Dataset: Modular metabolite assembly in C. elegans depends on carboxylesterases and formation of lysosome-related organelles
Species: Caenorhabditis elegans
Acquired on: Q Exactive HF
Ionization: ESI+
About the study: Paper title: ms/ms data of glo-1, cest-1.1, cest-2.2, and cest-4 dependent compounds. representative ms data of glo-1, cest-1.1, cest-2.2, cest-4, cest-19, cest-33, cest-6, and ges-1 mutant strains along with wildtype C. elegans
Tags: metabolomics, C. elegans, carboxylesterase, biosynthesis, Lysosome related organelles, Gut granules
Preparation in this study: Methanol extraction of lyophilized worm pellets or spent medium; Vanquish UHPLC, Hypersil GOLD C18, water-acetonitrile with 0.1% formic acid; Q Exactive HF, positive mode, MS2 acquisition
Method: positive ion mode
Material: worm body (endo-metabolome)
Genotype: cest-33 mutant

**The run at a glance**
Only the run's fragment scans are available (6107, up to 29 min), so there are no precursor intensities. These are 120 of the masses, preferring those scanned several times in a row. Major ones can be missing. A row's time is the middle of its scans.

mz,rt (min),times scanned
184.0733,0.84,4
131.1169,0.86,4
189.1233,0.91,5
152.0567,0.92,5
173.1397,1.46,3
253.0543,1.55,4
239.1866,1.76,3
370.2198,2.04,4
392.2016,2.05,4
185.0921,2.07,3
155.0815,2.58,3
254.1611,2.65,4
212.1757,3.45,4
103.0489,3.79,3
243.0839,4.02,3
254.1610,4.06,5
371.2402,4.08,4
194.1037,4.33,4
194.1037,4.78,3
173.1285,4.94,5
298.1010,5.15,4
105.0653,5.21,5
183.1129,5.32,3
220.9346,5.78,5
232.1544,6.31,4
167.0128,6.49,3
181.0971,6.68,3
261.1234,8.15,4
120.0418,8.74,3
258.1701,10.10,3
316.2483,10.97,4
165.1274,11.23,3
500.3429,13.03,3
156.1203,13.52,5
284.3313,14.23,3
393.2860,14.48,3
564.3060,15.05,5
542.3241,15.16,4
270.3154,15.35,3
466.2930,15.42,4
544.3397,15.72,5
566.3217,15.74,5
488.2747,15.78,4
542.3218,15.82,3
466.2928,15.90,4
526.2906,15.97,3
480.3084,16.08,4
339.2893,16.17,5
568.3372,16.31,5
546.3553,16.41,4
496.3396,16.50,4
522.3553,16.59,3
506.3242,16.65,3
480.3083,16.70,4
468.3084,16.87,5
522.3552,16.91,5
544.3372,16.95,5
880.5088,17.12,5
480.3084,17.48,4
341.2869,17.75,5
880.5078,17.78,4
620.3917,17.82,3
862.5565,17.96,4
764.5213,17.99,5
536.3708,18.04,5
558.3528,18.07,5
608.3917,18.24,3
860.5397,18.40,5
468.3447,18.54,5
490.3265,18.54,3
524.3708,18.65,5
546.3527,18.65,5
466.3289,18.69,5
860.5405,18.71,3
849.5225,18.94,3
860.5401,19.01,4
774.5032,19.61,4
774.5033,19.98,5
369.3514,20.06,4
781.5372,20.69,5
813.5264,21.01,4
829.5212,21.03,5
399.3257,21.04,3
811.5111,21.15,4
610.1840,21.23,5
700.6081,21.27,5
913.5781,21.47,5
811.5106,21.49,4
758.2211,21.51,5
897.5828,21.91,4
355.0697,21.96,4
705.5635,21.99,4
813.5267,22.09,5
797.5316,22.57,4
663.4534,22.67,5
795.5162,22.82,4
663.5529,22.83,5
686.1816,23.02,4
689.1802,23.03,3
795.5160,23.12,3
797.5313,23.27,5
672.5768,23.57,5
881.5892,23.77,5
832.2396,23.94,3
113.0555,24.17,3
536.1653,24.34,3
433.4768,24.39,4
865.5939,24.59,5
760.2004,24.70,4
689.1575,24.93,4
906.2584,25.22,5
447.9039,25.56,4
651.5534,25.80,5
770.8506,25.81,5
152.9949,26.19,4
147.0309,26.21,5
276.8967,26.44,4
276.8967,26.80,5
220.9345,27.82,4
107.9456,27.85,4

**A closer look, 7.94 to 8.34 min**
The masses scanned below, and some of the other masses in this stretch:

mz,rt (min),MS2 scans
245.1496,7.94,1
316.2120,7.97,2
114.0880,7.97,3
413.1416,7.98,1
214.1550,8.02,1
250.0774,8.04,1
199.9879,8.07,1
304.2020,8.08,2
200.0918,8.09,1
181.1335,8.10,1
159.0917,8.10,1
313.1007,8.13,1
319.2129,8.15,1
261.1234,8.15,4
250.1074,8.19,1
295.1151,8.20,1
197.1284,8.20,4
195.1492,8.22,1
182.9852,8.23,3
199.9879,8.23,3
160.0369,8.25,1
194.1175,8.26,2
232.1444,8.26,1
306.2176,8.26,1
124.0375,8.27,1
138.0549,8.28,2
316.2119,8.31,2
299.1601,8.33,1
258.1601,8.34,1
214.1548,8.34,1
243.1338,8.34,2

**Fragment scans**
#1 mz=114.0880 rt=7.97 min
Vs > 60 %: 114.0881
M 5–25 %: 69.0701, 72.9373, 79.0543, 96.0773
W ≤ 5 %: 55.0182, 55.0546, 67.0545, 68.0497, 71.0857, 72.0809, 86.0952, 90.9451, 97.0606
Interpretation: Mass differences fit NH3 to 97.0606, H2O to 96.0773.

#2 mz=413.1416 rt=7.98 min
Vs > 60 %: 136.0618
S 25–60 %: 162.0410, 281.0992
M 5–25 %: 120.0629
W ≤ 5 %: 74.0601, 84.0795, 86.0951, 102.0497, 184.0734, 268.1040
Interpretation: [M+H]+ of C15H20N6O8: N6-Threonylcarbamoyladenosine, CC(O)C(NC(=O)Nc1ncnc2c1ncn2C1OC(CO)C(O)C1O)C(=O)O, or an isomer much like it. Confidence 0.94.
Peak formulas, by exact mass:
m/z 136.0618 C5H6N5+
m/z 162.0410 C6H4N5O+
m/z 281.0992 C12H15N3O5+•
Structure candidates for C15H20N6O8 [M+H]+, most likely first:
N6-Threonylcarbamoyladenosine, CC(O)C(NC(=O)Nc1ncnc2c1ncn2C1OC(CO)C(O)C1O)C(=O)O, p=0.38
other, p=0.62

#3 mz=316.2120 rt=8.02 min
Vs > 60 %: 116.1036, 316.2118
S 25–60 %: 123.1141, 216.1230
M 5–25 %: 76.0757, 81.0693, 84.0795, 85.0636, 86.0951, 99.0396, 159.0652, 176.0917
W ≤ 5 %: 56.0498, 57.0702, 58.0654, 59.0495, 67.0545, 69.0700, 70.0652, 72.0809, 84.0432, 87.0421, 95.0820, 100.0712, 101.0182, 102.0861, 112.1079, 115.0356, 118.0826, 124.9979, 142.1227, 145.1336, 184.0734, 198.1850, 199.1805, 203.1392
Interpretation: Composition C16H30NO5+; not identified further. A better scan would help confirm this.

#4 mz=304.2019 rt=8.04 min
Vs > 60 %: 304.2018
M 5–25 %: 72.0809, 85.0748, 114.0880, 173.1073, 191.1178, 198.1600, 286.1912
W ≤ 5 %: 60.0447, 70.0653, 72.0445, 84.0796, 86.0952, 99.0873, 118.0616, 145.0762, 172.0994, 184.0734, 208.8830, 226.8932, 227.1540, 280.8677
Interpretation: Likely formula C17H25N3O2 ([M+H]+, ion C17H26N3O2+). Confidence 0.74.
Peak formulas, by exact mass:
m/z 60.0447 C2H6NO+
m/z 70.0653 C4H8N+
m/z 72.0445 C3H6NO+
m/z 72.0809 C4H10N+
m/z 85.0748 C4H9N2+
m/z 145.0762 C9H9N2+ loss of C8H17NO2
m/z 172.0994 C11H12N2+•
m/z 173.1073 C11H13N2+ loss of C6H13NO2
m/z 191.1178 C11H15N2O+ loss of C6H11NO
m/z 198.1600 C10H20N3O+ loss of C7H6O
m/z 304.2018 C17H26N3O2+ (precursor)

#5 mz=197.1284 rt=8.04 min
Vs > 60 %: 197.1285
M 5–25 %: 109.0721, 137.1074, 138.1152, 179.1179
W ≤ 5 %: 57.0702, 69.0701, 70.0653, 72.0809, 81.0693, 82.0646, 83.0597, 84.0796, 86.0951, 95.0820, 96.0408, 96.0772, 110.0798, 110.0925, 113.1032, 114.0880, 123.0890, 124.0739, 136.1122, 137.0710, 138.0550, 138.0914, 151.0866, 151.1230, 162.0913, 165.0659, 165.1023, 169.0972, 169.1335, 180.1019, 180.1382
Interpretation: Likely formula C10H16N2O2 ([M+H]+, ion C10H17N2O2+). Confidence 0.89.
Peak formulas, by exact mass:
m/z 57.0702 C4H9+ loss of C6H8N2O2
m/z 70.0653 C4H8N+ loss of C6H9NO2
m/z 72.0809 C4H10N+ loss of C6H7NO2
m/z 81.0693 C6H9+ loss of C4H8N2O2
m/z 83.0597 C4H7N2+ loss of C6H10O2
m/z 84.0796 C5H10N+ loss of C5H7NO2
m/z 86.0951 C5H12N+ loss of C5H5NO2
m/z 136.1122 C9H14N+ loss of CH3NO2
m/z 137.0710 C7H9N2O+ loss of C3H8O
m/z 137.1074 C8H13N2+ loss of C2H4O2
m/z 138.0550 C7H8NO2+ loss of C3H9N
m/z 138.0914 C8H12NO+ loss of C2H5NO
m/z 151.0866 C8H11N2O+ loss of C2H6O
m/z 151.1230 C9H15N2+ loss of CH2O2
m/z 162.0913 C10H12NO+ loss of H2O + NH3
m/z 165.1023 C9H13N2O+ loss of CH4O
m/z 169.0972 C8H13N2O2+ loss of C2H4
m/z 169.1335 C9H17N2O+ loss of CO
m/z 179.1179 C10H15N2O+ loss of H2O
m/z 180.1019 C10H14NO2+ loss of NH3
m/z 197.1285 C10H17N2O2+ (precursor)

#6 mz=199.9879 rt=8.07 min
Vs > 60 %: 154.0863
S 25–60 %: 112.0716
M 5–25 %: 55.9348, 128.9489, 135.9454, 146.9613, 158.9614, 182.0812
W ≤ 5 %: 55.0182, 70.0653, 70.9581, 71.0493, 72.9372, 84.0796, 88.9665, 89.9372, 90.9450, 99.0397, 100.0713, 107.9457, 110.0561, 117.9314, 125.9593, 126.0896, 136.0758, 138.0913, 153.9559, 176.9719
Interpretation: Reads as inorganic or metal-containing ion. A better scan would help confirm this. Confidence 0.78.

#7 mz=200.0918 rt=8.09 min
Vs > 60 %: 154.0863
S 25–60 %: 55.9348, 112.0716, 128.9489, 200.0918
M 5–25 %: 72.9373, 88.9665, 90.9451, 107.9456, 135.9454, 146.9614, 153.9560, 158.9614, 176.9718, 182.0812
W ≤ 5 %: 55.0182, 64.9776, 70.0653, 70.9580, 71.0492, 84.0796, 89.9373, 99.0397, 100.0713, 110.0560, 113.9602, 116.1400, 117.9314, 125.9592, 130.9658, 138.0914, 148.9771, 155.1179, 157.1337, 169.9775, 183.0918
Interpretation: Composition C9H14NO4+; not identified further. Another ion of the same compound would help confirm this.

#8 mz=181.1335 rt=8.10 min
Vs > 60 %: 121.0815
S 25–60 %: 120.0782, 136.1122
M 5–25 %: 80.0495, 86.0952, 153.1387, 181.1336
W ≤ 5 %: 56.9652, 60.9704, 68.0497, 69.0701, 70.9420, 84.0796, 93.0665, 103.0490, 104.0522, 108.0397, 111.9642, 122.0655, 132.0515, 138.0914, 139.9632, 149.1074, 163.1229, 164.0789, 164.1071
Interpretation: Composition C10H17N2O+; not identified further. A better scan would help confirm this. Some main peaks are unassigned, so the spectrum may be mixed.

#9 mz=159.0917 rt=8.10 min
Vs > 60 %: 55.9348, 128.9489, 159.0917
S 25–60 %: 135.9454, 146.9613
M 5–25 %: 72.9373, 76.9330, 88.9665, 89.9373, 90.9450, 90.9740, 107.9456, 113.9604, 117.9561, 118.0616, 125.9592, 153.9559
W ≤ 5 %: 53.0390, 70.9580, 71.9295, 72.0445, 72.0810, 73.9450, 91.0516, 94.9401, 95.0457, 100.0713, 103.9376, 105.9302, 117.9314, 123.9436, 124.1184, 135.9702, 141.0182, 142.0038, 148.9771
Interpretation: Tentative composition C10H11N2+. Another ion of the same compound would help confirm this. Some main peaks are unassigned, so the spectrum may be mixed.

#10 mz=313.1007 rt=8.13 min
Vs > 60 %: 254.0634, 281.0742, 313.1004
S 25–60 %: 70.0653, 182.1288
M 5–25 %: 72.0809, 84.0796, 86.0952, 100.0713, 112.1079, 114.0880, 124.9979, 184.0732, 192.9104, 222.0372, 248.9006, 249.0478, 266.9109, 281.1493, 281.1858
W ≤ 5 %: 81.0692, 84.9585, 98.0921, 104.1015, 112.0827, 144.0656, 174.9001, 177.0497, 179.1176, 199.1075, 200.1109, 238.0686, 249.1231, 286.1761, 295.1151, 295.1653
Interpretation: Mass differences fit CH4O to 281.0742, C3H9NO2 to 222.0372. Small ions: 72.0809 C4H10N+.

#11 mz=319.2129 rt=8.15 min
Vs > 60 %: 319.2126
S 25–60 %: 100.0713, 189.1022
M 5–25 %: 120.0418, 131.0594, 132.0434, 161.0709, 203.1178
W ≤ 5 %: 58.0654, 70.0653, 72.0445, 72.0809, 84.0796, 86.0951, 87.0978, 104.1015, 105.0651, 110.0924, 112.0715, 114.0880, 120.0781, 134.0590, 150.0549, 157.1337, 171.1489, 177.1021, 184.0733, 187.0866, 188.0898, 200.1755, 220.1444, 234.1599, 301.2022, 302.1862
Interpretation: Tentative composition C17H27N4O2+. Another ion of the same compound would help confirm this. Confidence 0.60.
Peak formulas, by exact mass:
m/z 70.0653 C4H8N+
m/z 72.0445 C3H6NO+
m/z 72.0809 C4H10N+
m/z 84.0796 C5H10N+
m/z 86.0951 C5H12N+
m/z 120.0418 C5H4N4+•
m/z 131.0594 C8H7N2+ loss of C9H20N2O2
m/z 132.0434 C8H6NO+ loss of C9H21N3O
m/z 134.0590 C8H8NO+ loss of C9H19N3O
m/z 150.0549 C8H8NO2+ loss of C9H19N3
m/z 157.1337 C8H17N2O+ loss of C9H10N2O
m/z 161.0709 C9H9N2O+ loss of C8H18N2O
m/z 177.1021 C10H13N2O+ loss of C7H14N2O
m/z 189.1022 C11H13N2O+ loss of C6H14N2O
m/z 203.1178 C12H15N2O+ loss of C5H12N2O
m/z 319.2126 C17H27N4O2+ (precursor)

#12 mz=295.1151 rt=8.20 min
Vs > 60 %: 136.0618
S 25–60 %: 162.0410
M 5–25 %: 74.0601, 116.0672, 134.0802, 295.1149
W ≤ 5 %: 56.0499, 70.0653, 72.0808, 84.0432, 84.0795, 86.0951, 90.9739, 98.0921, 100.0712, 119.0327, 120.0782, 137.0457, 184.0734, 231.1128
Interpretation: Likely formula C11H14N6O4 ([M+H]+, ion C11H15N6O4+). Confidence 0.99.
Peak formulas, by exact mass:
m/z 74.0601 C3H8NO+
m/z 134.0802 C5H12NO3+ loss of C6H3N5O
m/z 136.0618 C5H6N5+ loss of C6H9NO4
m/z 162.0410 C6H4N5O+ loss of C5H11NO3
m/z 295.1149 C11H15N6O4+ (precursor)
Structure candidates for C11H14N6O4 [M+H]+, most likely first:
COC(=O)C(NC(=O)Nc1ncnc2nc[nH]c12)C(C)O (in silico), p=0.21
other, p=0.79

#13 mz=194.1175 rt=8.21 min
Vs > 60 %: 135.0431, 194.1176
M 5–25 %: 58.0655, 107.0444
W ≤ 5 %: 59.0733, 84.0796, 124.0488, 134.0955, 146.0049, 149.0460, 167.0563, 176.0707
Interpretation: [M]+ of C11H16NO2; best candidate, uncertain: (4-carboxyphenyl)methyl-trimethylazanium, C[N+](C)(C)Cc1ccc(C(=O)O)cc1. Confidence 0.57.
Peak formulas, by exact mass:
m/z 58.0655 C3H8N+ loss of C8H8O2
m/z 135.0431 C8H7O2+ loss of C3H9N
m/z 194.1176 C11H16NO2+ (precursor)
Structure candidates for C11H16NO2 [M]+, most likely first:
(4-carboxyphenyl)methyl-trimethylazanium, C[N+](C)(C)Cc1ccc(C(=O)O)cc1, p=0.57
(3-carboxyphenyl)methyl-trimethylazanium, C[N+](C)(C)Cc1cccc(C(=O)O)c1, p=0.06
other, p=0.37

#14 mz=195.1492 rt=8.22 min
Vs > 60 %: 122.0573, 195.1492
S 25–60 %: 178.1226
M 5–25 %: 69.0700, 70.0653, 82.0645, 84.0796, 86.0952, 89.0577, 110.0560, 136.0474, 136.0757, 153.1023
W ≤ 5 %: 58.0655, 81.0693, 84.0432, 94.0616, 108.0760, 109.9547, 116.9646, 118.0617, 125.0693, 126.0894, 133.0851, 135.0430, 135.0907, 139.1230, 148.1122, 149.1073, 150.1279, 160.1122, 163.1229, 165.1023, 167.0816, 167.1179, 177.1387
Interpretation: Tentative composition C11H19N2O+.

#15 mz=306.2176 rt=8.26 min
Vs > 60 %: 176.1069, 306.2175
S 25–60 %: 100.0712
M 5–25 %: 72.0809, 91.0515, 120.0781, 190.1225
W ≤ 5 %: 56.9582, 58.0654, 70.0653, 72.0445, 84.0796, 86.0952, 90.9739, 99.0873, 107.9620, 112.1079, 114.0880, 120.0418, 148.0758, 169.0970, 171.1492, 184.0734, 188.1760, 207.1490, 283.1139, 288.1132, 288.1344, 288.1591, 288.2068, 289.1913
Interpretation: Likely formula C17H27N3O2 ([M+H]+, ion C17H28N3O2+). A better scan would help confirm this. Confidence 0.88.
Peak formulas, by exact mass:
m/z 58.0654 C3H8N+
m/z 72.0445 C3H6NO+
m/z 72.0809 C4H10N+
m/z 176.1069 C11H14NO+ loss of C6H14N2O
m/z 190.1225 C12H16NO+ loss of C5H12N2O
m/z 306.2175 C17H28N3O2+ (precursor)

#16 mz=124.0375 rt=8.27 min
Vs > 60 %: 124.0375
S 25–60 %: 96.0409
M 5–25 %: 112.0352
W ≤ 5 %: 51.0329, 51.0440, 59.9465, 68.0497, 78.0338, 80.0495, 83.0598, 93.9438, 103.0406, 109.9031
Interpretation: Small ions: 80.0495 C5H6N+, 78.0338 C5H4N+.

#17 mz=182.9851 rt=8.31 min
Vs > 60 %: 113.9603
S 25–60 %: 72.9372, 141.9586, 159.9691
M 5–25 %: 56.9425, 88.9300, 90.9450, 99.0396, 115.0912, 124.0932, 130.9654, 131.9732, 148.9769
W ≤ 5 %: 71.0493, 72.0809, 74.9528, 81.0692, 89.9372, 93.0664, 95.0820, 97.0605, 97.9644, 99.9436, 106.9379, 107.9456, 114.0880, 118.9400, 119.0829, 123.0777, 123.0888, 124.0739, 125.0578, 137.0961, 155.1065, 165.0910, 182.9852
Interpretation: Reads as inorganic or metal-containing ion. Confidence 0.80.

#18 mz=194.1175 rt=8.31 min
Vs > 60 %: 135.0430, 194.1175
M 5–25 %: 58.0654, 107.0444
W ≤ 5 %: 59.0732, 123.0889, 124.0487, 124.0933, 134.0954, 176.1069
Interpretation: [M]+ of C11H16NO2; best candidate, uncertain: (4-carboxyphenyl)methyl-trimethylazanium, C[N+](C)(C)Cc1ccc(C(=O)O)cc1. Confidence 0.58.
Peak formulas, by exact mass:
m/z 58.0654 C3H8N+ loss of C8H8O2
m/z 135.0430 C8H7O2+ loss of C3H9N
m/z 194.1175 C11H16NO2+ (precursor)
Structure candidates for C11H16NO2 [M]+, most likely first:
(4-carboxyphenyl)methyl-trimethylazanium, C[N+](C)(C)Cc1ccc(C(=O)O)cc1, p=0.58
(3-carboxyphenyl)methyl-trimethylazanium, C[N+](C)(C)Cc1cccc(C(=O)O)c1, p=0.06
other, p=0.36

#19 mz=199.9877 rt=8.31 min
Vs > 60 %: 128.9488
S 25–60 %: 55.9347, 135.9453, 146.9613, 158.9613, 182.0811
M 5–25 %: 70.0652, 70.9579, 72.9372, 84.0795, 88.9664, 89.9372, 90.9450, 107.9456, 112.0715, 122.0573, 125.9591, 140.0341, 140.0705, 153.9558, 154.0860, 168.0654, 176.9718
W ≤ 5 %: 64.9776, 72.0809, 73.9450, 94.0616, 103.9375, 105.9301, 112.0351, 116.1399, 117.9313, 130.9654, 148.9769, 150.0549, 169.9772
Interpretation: Reads as inorganic or metal-containing ion. Confidence 0.80.

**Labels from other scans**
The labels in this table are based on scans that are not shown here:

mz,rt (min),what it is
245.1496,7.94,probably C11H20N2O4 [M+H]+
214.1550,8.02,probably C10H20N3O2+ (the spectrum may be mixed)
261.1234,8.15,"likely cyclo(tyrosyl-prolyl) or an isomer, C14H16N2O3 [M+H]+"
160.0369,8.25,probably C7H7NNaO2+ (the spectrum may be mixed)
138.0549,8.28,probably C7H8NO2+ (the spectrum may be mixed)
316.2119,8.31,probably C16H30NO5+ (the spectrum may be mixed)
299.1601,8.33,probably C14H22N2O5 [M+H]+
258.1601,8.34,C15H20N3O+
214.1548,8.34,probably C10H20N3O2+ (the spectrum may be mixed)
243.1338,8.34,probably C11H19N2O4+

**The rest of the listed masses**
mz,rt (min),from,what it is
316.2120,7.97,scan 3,probably C16H30NO5+
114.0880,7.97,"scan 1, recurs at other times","not assigned (perhaps background, or a peak's tail)"
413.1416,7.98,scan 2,"N6-Threonylcarbamoyladenosine or an isomer, C15H20N6O8 [M+H]+"
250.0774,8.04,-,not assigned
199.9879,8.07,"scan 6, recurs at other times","probably an inorganic or metal-containing ion (perhaps background, or a peak's tail)"
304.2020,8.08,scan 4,probably C17H25N3O2 [M+H]+
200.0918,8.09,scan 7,probably C9H14NO4+
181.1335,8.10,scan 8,probably C10H17N2O+ (the spectrum may be mixed)
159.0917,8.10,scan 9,tentatively C10H11N2+ (the spectrum may be mixed)
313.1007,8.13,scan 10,not assigned
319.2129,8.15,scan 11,tentatively C17H27N4O2+
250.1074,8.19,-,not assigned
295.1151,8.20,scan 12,probably C11H14N6O4 [M+H]+
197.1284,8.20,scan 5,probably C10H16N2O2 [M+H]+
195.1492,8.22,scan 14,tentatively C11H19N2O+
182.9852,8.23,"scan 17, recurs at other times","probably an inorganic or metal-containing ion (perhaps background, or a peak's tail)"
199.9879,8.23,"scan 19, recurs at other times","probably an inorganic or metal-containing ion (perhaps background, or a peak's tail)"
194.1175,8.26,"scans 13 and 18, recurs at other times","tentatively (4-carboxyphenyl)methyl-trimethylazanium, C11H16NO2 [M]+, usually a lab contaminant (perhaps background, or a peak's tail)"
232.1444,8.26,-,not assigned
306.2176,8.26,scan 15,probably C17H27N3O2 [M+H]+
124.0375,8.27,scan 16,not assigned